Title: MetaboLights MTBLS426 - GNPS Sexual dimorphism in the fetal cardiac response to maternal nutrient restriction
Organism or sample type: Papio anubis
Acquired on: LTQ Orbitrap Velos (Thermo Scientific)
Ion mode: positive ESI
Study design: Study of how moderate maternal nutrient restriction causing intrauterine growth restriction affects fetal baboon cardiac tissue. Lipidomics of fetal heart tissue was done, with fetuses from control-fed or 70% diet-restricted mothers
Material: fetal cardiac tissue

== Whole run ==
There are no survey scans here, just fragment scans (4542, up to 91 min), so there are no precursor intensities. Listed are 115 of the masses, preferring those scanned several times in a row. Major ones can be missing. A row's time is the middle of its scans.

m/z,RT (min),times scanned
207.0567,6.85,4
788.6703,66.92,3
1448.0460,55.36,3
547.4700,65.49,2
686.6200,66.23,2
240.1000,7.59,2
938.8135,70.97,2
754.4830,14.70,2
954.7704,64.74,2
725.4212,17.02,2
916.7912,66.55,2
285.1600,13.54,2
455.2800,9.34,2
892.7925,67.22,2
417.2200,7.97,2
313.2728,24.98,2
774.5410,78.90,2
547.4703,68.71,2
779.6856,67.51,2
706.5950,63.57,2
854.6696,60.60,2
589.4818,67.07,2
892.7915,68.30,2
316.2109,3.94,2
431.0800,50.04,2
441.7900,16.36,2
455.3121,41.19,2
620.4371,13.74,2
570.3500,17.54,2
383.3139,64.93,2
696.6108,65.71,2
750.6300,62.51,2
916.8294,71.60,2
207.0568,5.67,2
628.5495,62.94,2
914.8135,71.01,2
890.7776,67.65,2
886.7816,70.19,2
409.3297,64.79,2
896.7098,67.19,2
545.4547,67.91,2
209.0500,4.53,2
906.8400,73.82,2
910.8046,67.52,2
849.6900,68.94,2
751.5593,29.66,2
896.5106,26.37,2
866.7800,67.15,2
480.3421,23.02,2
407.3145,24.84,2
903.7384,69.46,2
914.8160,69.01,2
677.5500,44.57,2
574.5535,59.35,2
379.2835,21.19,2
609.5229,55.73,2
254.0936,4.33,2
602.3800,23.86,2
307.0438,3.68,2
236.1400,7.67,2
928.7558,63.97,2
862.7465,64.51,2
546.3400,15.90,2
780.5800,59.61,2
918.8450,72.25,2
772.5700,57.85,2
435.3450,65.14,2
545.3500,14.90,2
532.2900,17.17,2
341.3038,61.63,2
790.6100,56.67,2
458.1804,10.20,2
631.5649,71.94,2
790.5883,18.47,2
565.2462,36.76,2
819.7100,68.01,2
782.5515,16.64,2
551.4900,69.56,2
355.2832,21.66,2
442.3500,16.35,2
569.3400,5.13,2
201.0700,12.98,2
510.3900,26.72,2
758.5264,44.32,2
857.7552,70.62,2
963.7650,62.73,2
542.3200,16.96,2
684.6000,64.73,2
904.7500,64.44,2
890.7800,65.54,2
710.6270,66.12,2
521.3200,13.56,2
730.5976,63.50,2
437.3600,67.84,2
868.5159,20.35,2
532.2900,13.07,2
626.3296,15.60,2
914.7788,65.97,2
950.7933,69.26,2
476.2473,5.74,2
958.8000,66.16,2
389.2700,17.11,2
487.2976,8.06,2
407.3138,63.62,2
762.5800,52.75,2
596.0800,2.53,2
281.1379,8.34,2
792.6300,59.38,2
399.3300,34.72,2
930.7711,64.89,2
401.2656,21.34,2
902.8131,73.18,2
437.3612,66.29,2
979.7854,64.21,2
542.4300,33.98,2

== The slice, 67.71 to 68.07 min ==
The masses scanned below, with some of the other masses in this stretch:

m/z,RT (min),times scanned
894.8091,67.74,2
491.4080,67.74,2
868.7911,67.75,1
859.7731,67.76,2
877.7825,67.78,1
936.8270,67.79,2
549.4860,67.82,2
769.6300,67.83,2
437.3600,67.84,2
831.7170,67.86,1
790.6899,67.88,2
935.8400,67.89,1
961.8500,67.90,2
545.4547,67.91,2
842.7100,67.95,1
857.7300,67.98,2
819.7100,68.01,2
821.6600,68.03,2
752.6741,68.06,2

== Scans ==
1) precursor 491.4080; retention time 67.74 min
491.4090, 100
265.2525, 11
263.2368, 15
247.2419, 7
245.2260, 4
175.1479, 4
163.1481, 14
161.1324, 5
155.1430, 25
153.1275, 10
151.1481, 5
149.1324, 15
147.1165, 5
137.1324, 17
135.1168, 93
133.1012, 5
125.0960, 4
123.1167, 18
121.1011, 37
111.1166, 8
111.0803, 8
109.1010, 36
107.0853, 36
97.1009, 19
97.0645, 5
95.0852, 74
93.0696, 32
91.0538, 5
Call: The ion is C31H55O4+. Estimated probability 0.99. Class: Glycerolipids.
Fragment ions: 91.0538 C7H7+ | 93.0696 C7H9+ | 95.0852 C7H11+ | 97.0645 C6H9O+ | 97.1009 C7H13+ | 107.0853 C8H11+ | 109.1010 C8H13+ | 111.0803 C7H11O+ | 111.1166 C8H15+ | 121.1011 C9H13+ | 123.1167 C9H15+ | 125.0960 C8H13O+ | 133.1012 C10H13+ | 135.1168 C10H15+ | 137.1324 C10H17+ | 147.1165 C11H15+ | 149.1324 C11H17+ | 151.1481 C11H19+ | 153.1275 C10H17O+ | 155.1430 C10H19O+ | 161.1324 C12H17+ | 163.1481 C12H19+ | 175.1479 C13H19+ | 245.2260 C18H29+ | 247.2419 C18H31+ | 263.2368 C18H31O+ | 265.2525 C18H33O+ | 491.4090 C31H55O4+ precursor

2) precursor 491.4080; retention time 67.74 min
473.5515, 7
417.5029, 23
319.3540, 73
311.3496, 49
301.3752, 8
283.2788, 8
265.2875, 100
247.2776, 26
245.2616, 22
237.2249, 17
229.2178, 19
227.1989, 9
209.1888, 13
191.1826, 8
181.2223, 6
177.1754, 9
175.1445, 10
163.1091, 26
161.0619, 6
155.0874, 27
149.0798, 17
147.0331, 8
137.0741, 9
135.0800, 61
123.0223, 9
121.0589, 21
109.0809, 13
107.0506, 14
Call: The ion is C31H55O4+.

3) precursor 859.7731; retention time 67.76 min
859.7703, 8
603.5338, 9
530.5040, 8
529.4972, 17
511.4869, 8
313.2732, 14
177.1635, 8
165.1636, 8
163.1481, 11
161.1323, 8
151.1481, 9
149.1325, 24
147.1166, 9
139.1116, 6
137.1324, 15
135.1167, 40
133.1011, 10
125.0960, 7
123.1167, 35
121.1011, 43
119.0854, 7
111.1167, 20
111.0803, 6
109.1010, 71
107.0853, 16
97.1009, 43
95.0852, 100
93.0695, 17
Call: Best ion formula, uncertain: C55H103O6+.
Fragment ions: 93.0695 C7H9+ | 95.0852 C7H11+ | 97.1009 C7H13+ | 107.0853 C8H11+ | 109.1010 C8H13+ | 111.0803 C7H11O+ | 111.1167 C8H15+ | 119.0854 C9H11+ | 121.1011 C9H13+ | 123.1167 C9H15+ | 125.0960 C8H13O+ | 133.1011 C10H13+ | 135.1167 C10H15+ | 137.1324 C10H17+ | 139.1116 C9H15O+ | 147.1166 C11H15+ | 149.1325 C11H17+ | 151.1481 C11H19+ | 161.1323 C12H17+ | 163.1481 C12H19+ | 165.1636 C12H21+ | 177.1635 C13H21+ | 313.2732 C19H37O3+ | 511.4869 C36H63O+ | 529.4972 C36H65O2+ | 603.5338 C39H71O4+ | 859.7703 C55H103O6+ precursor

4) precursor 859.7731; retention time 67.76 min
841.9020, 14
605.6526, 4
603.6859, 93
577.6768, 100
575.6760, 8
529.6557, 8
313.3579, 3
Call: The ion is C55H103O6+. A better scan would help confirm this. Some main peaks are unassigned, so the spectrum may be mixed.

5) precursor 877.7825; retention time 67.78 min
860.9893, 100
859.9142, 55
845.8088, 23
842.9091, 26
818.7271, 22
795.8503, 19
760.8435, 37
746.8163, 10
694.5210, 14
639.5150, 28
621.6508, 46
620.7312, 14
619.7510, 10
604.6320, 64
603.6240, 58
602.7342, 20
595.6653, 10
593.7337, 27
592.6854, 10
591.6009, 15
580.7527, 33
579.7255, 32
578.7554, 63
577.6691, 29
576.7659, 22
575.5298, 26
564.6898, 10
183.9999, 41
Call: Best ion formula, uncertain: C55H105O7+. Another ion of the same compound would help confirm this.

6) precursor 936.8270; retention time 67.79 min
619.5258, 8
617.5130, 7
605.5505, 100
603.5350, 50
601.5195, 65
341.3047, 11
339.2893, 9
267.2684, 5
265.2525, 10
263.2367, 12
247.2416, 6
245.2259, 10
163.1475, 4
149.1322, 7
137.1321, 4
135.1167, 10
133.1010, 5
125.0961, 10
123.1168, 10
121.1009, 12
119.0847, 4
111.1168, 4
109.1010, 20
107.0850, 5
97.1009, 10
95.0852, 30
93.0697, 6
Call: Ion C57H110NO8+, likely [M+NH4]+ of C57H106O8; structure open. Estimated probability 0.82.
Fragment ions: 93.0697 C7H9+ | 95.0852 C7H11+ | 97.1009 C7H13+ | 107.0850 C8H11+ | 109.1010 C8H13+ | 121.1009 C9H13+ | 123.1168 C9H15+ | 125.0961 C8H13O+ | 133.1010 C10H13+ | 135.1167 C10H15+ | 149.1322 C11H17+ | 163.1475 C12H19+ | 245.2259 C18H29+ | 247.2416 C18H31+ | 263.2367 C18H31O+ | 265.2525 C18H33O+ | 267.2684 C18H35O+ | 339.2893 C21H39O3+ | 341.3047 C21H41O3+ | 603.5350 C39H71O4+ | 605.5505 C39H73O4+ | 619.5258 C39H71O5+

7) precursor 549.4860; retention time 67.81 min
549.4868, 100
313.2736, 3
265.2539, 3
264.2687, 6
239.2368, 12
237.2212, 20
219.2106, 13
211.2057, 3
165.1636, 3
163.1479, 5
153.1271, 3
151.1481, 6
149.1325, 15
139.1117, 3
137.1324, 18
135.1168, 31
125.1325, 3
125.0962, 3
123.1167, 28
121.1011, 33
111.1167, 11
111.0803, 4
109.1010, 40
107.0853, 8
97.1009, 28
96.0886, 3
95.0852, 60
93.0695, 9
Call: Ion C35H65O4+, likely [M+H-H2O]+ of C35H66O5; structure open. Estimated probability 0.92. Class: Glycerolipids.
Fragment ions: 93.0695 C7H9+ | 95.0852 C7H11+ | 97.1009 C7H13+ | 107.0853 C8H11+ | 109.1010 C8H13+ | 111.0803 C7H11O+ | 111.1167 C8H15+ | 121.1011 C9H13+ | 123.1167 C9H15+ | 125.0962 C8H13O+ | 125.1325 C9H17+ | 135.1168 C10H15+ | 137.1324 C10H17+ | 139.1117 C9H15O+ | 149.1325 C11H17+ | 151.1481 C11H19+ | 153.1271 C10H17O+ | 163.1479 C12H19+ | 165.1636 C12H21+ | 211.2057 C14H27O+ | 219.2106 C16H27+ | 237.2212 C16H29O+ | 239.2368 C16H31O+ | 313.2736 C19H37O3+ | 549.4868 C35H65O4+ precursor

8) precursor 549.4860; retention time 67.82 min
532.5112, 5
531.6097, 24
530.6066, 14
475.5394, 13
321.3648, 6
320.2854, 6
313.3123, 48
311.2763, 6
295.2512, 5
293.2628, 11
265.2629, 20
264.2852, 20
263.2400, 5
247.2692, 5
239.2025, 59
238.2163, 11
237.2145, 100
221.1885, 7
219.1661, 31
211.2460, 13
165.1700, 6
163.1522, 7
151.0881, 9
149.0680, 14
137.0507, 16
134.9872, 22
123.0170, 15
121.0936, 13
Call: The ion is C35H65O4+. A better scan would help confirm this. Some main peaks are unassigned, so the spectrum may be mixed.

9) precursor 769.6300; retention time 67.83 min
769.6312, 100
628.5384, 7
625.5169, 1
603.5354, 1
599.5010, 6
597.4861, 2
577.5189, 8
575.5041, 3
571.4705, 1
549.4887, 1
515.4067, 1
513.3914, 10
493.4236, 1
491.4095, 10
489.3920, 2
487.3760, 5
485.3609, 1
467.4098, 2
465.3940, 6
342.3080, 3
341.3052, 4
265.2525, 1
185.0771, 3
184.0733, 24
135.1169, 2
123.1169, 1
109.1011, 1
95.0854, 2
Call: Fragments with one fitting formula: 135.1169 C10H15+, 109.1011 C8H13+, 95.0854 C7H11+. Formula: undetermined. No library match.

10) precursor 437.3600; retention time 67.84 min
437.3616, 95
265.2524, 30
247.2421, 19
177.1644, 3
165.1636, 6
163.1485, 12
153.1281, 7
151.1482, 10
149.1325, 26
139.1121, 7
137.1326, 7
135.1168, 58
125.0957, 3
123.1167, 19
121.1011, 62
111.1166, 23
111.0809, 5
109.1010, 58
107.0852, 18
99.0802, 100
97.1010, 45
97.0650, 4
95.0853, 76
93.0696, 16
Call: Best ion formula, uncertain: C27H49O4+.
Fragment ions: 93.0696 C7H9+ | 95.0853 C7H11+ | 97.1010 C7H13+ | 99.0802 C6H11O+ | 107.0852 C8H11+ | 109.1010 C8H13+ | 111.0809 C7H11O+ | 111.1166 C8H15+ | 121.1011 C9H13+ | 123.1167 C9H15+ | 135.1168 C10H15+ | 137.1326 C10H17+ | 139.1121 C9H15O+ | 149.1325 C11H17+ | 151.1482 C11H19+ | 153.1281 C10H17O+ | 163.1485 C12H19+ | 165.1636 C12H21+ | 247.2421 C18H31+ (C9H18O4 lost) | 265.2524 C18H33O+ (C9H16O3 lost) | 437.3616 C27H49O4+ precursor

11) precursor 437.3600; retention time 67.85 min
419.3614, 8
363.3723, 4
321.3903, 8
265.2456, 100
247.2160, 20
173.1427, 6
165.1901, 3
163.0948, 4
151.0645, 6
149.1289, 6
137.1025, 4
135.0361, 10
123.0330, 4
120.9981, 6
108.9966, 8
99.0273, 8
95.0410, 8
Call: The ion is C27H49O4+. A better scan would help confirm this. Some main peaks are unassigned, so the spectrum may be mixed.

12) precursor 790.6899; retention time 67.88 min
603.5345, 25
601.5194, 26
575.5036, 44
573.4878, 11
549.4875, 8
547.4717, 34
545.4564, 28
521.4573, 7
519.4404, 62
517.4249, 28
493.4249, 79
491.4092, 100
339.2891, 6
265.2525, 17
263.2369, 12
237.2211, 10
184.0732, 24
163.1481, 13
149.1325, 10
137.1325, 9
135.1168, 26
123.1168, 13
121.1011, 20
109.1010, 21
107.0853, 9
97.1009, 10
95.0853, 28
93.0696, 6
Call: triacylglycerol; TG 46:3; C49H88O6; [M+NH4]+. Only the total of carbons and double bonds is known.
Fragment ions: 93.0696 C7H9+ | 95.0853 C7H11+ | 97.1009 C7H13+ | 107.0853 C8H11+ | 109.1010 C8H13+ | 121.1011 C9H13+ | 123.1168 C9H15+ | 135.1168 C10H15+ | 137.1325 C10H17+ | 149.1325 C11H17+ | 163.1481 C12H19+ | 237.2211 C16H29O+ | 263.2369 C18H31O+ | 265.2525 C18H33O+ | 339.2891 C21H39O3+ | 491.4092 C31H55O4+ | 493.4249 C31H57O4+ | 517.4249 C33H57O4+ | 519.4404 C33H59O4+ | 521.4573 C33H61O4+ | 545.4564 C35H61O4+ | 547.4717 C35H63O4+ | 549.4875 C35H65O4+ | 573.4878 C37H65O4+ | 575.5036 C37H67O4+ | 601.5194 C39H69O4+ (C10H23NO2 lost) | 603.5345 C39H71O4+ (C10H21NO2 lost)

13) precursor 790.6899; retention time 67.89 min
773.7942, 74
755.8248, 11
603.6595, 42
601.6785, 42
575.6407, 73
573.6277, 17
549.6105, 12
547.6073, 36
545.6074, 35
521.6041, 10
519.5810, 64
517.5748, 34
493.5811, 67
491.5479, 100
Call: The ion is C49H92NO6+. A better scan would help confirm this.

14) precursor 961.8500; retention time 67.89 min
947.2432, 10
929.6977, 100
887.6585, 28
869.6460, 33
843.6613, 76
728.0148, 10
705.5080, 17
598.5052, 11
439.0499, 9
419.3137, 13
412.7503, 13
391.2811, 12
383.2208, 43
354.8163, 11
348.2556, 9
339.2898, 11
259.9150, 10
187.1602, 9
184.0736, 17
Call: Best ion formula, uncertain: C59H113N2O7+. Another ion of the same compound would help confirm this.

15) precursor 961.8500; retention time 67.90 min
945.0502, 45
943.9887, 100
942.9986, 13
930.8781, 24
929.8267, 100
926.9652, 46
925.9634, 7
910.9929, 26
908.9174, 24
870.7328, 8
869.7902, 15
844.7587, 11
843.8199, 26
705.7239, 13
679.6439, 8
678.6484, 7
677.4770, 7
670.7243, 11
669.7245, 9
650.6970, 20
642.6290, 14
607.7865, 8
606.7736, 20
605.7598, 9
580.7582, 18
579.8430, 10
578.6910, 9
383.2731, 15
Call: Best ion formula, uncertain: C59H113N2O7+. Another ion of the same compound would help confirm this.

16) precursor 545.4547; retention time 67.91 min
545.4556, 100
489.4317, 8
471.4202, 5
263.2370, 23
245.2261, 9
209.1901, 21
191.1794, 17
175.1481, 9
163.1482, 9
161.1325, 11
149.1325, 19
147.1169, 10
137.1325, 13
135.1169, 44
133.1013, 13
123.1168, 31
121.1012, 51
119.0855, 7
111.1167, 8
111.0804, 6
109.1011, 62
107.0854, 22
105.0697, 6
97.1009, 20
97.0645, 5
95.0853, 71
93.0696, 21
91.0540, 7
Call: The ion is C35H61O4+. Estimated probability 1.00. Class: Glycerolipids.
Fragment ions: 91.0540 C7H7+ | 93.0696 C7H9+ | 95.0853 C7H11+ | 97.0645 C6H9O+ | 97.1009 C7H13+ | 105.0697 C8H9+ | 107.0854 C8H11+ | 109.1011 C8H13+ | 111.0804 C7H11O+ | 111.1167 C8H15+ | 119.0855 C9H11+ | 121.1012 C9H13+ | 123.1168 C9H15+ | 133.1013 C10H13+ | 135.1169 C10H15+ | 137.1325 C10H17+ | 147.1169 C11H15+ | 149.1325 C11H17+ | 161.1325 C12H17+ | 163.1482 C12H19+ | 175.1481 C13H19+ | 191.1794 C14H23+ | 209.1901 C14H25O+ | 245.2261 C18H29+ | 263.2370 C18H31O+ | 471.4202 C32H55O2+ (C3H6O2 lost) | 489.4317 C32H57O3+ (C3H4O lost) | 545.4556 C35H61O4+ precursor

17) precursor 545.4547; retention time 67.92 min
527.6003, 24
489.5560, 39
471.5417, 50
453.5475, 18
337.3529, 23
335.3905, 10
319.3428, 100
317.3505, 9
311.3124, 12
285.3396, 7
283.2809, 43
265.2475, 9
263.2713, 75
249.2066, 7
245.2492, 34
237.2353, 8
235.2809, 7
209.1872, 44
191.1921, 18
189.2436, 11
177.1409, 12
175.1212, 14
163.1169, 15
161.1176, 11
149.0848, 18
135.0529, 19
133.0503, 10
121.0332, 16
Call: The ion is C35H61O4+. A better scan would help confirm this. Some main peaks are unassigned, so the spectrum may be mixed.

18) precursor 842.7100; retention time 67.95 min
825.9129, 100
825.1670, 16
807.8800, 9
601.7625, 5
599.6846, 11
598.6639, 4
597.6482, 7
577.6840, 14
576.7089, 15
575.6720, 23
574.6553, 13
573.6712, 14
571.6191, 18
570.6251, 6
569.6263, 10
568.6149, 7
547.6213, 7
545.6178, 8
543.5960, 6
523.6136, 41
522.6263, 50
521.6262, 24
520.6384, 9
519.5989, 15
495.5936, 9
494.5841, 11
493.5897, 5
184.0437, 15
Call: Best ion formula, uncertain: C53H94NO6+. What was isolated is the M+2 isotope of that ion.

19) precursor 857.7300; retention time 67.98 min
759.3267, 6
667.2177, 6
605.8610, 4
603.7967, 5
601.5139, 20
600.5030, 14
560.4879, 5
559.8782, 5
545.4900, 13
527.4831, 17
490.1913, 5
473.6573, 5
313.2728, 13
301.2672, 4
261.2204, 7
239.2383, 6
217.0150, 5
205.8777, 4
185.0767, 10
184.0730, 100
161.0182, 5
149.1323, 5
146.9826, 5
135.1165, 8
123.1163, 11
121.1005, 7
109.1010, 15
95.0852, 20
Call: Fragments with one fitting formula: 149.1323 C11H17+, 135.1165 C10H15+, 123.1163 C9H15+, 121.1005 C9H13+, 109.1010 C8H13+, 95.0852 C7H11+. Formula: undetermined. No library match.

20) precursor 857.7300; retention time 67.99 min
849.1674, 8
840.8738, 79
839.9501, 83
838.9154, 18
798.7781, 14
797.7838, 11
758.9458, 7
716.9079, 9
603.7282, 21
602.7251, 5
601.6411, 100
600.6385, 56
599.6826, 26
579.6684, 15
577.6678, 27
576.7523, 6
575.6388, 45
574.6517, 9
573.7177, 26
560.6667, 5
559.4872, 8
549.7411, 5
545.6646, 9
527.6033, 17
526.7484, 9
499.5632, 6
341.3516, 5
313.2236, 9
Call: Best ion formula, uncertain: C53H97N2O6+. Another ion of the same compound would help confirm this.

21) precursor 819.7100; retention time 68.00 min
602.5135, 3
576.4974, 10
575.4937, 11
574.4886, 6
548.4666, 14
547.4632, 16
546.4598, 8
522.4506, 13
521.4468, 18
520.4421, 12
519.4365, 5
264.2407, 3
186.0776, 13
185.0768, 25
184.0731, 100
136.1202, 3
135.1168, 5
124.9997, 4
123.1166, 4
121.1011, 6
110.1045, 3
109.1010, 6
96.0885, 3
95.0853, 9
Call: Fragments with one fitting formula: 135.1168 C10H15+, 121.1011 C9H13+, 109.1010 C8H13+, 95.0853 C7H11+. Formula: undetermined. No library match.

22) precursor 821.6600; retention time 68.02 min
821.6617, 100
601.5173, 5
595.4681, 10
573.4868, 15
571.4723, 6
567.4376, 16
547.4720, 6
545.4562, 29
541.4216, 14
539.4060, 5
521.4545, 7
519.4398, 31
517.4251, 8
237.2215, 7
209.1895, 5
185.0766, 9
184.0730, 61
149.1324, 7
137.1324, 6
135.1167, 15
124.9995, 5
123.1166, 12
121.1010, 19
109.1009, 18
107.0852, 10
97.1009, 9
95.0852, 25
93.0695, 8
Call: Fragments with one fitting formula: 149.1324 C11H17+, 137.1324 C10H17+, 135.1167 C10H15+, 123.1166 C9H15+, 121.1010 C9H13+, 109.1009 C8H13+, 107.0852 C8H11+, 97.1009 C7H13+, 95.0852 C7H11+, 93.0695 C7H9+. Formula: undetermined. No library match.

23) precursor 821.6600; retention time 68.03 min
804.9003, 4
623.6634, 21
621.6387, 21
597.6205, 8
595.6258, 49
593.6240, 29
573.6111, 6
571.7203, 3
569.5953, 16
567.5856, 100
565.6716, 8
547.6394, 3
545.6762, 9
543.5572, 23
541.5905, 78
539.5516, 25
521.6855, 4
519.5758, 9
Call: Best ion formula, uncertain: C51H90NaO6+. A better scan would help confirm this.

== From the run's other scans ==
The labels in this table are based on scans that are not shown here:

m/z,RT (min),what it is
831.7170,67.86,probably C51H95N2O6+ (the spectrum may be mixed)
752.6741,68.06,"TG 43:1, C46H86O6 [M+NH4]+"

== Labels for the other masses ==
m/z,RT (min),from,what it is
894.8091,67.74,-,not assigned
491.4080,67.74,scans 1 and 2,C31H55O4+
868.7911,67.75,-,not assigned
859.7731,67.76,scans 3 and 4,tentatively C55H103O6+
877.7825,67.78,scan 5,tentatively C55H105O7+
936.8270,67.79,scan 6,probably C57H106O8 [M+NH4]+
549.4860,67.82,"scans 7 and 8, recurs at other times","probably C35H66O5 [M+H-H2O]+ (perhaps background, or a peak's tail)"
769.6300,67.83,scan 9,not assigned
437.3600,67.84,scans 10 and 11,tentatively C27H49O4+
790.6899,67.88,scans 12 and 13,"TG 46:3, C49H88O6 [M+NH4]+"
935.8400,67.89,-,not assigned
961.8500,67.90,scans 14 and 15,tentatively C59H113N2O7+
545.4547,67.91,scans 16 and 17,C35H61O4+
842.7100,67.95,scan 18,perhaps an isotope peak of C53H94NO6+
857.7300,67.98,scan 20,tentatively C53H97N2O6+
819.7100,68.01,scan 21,not assigned
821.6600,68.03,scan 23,tentatively C51H90NaO6+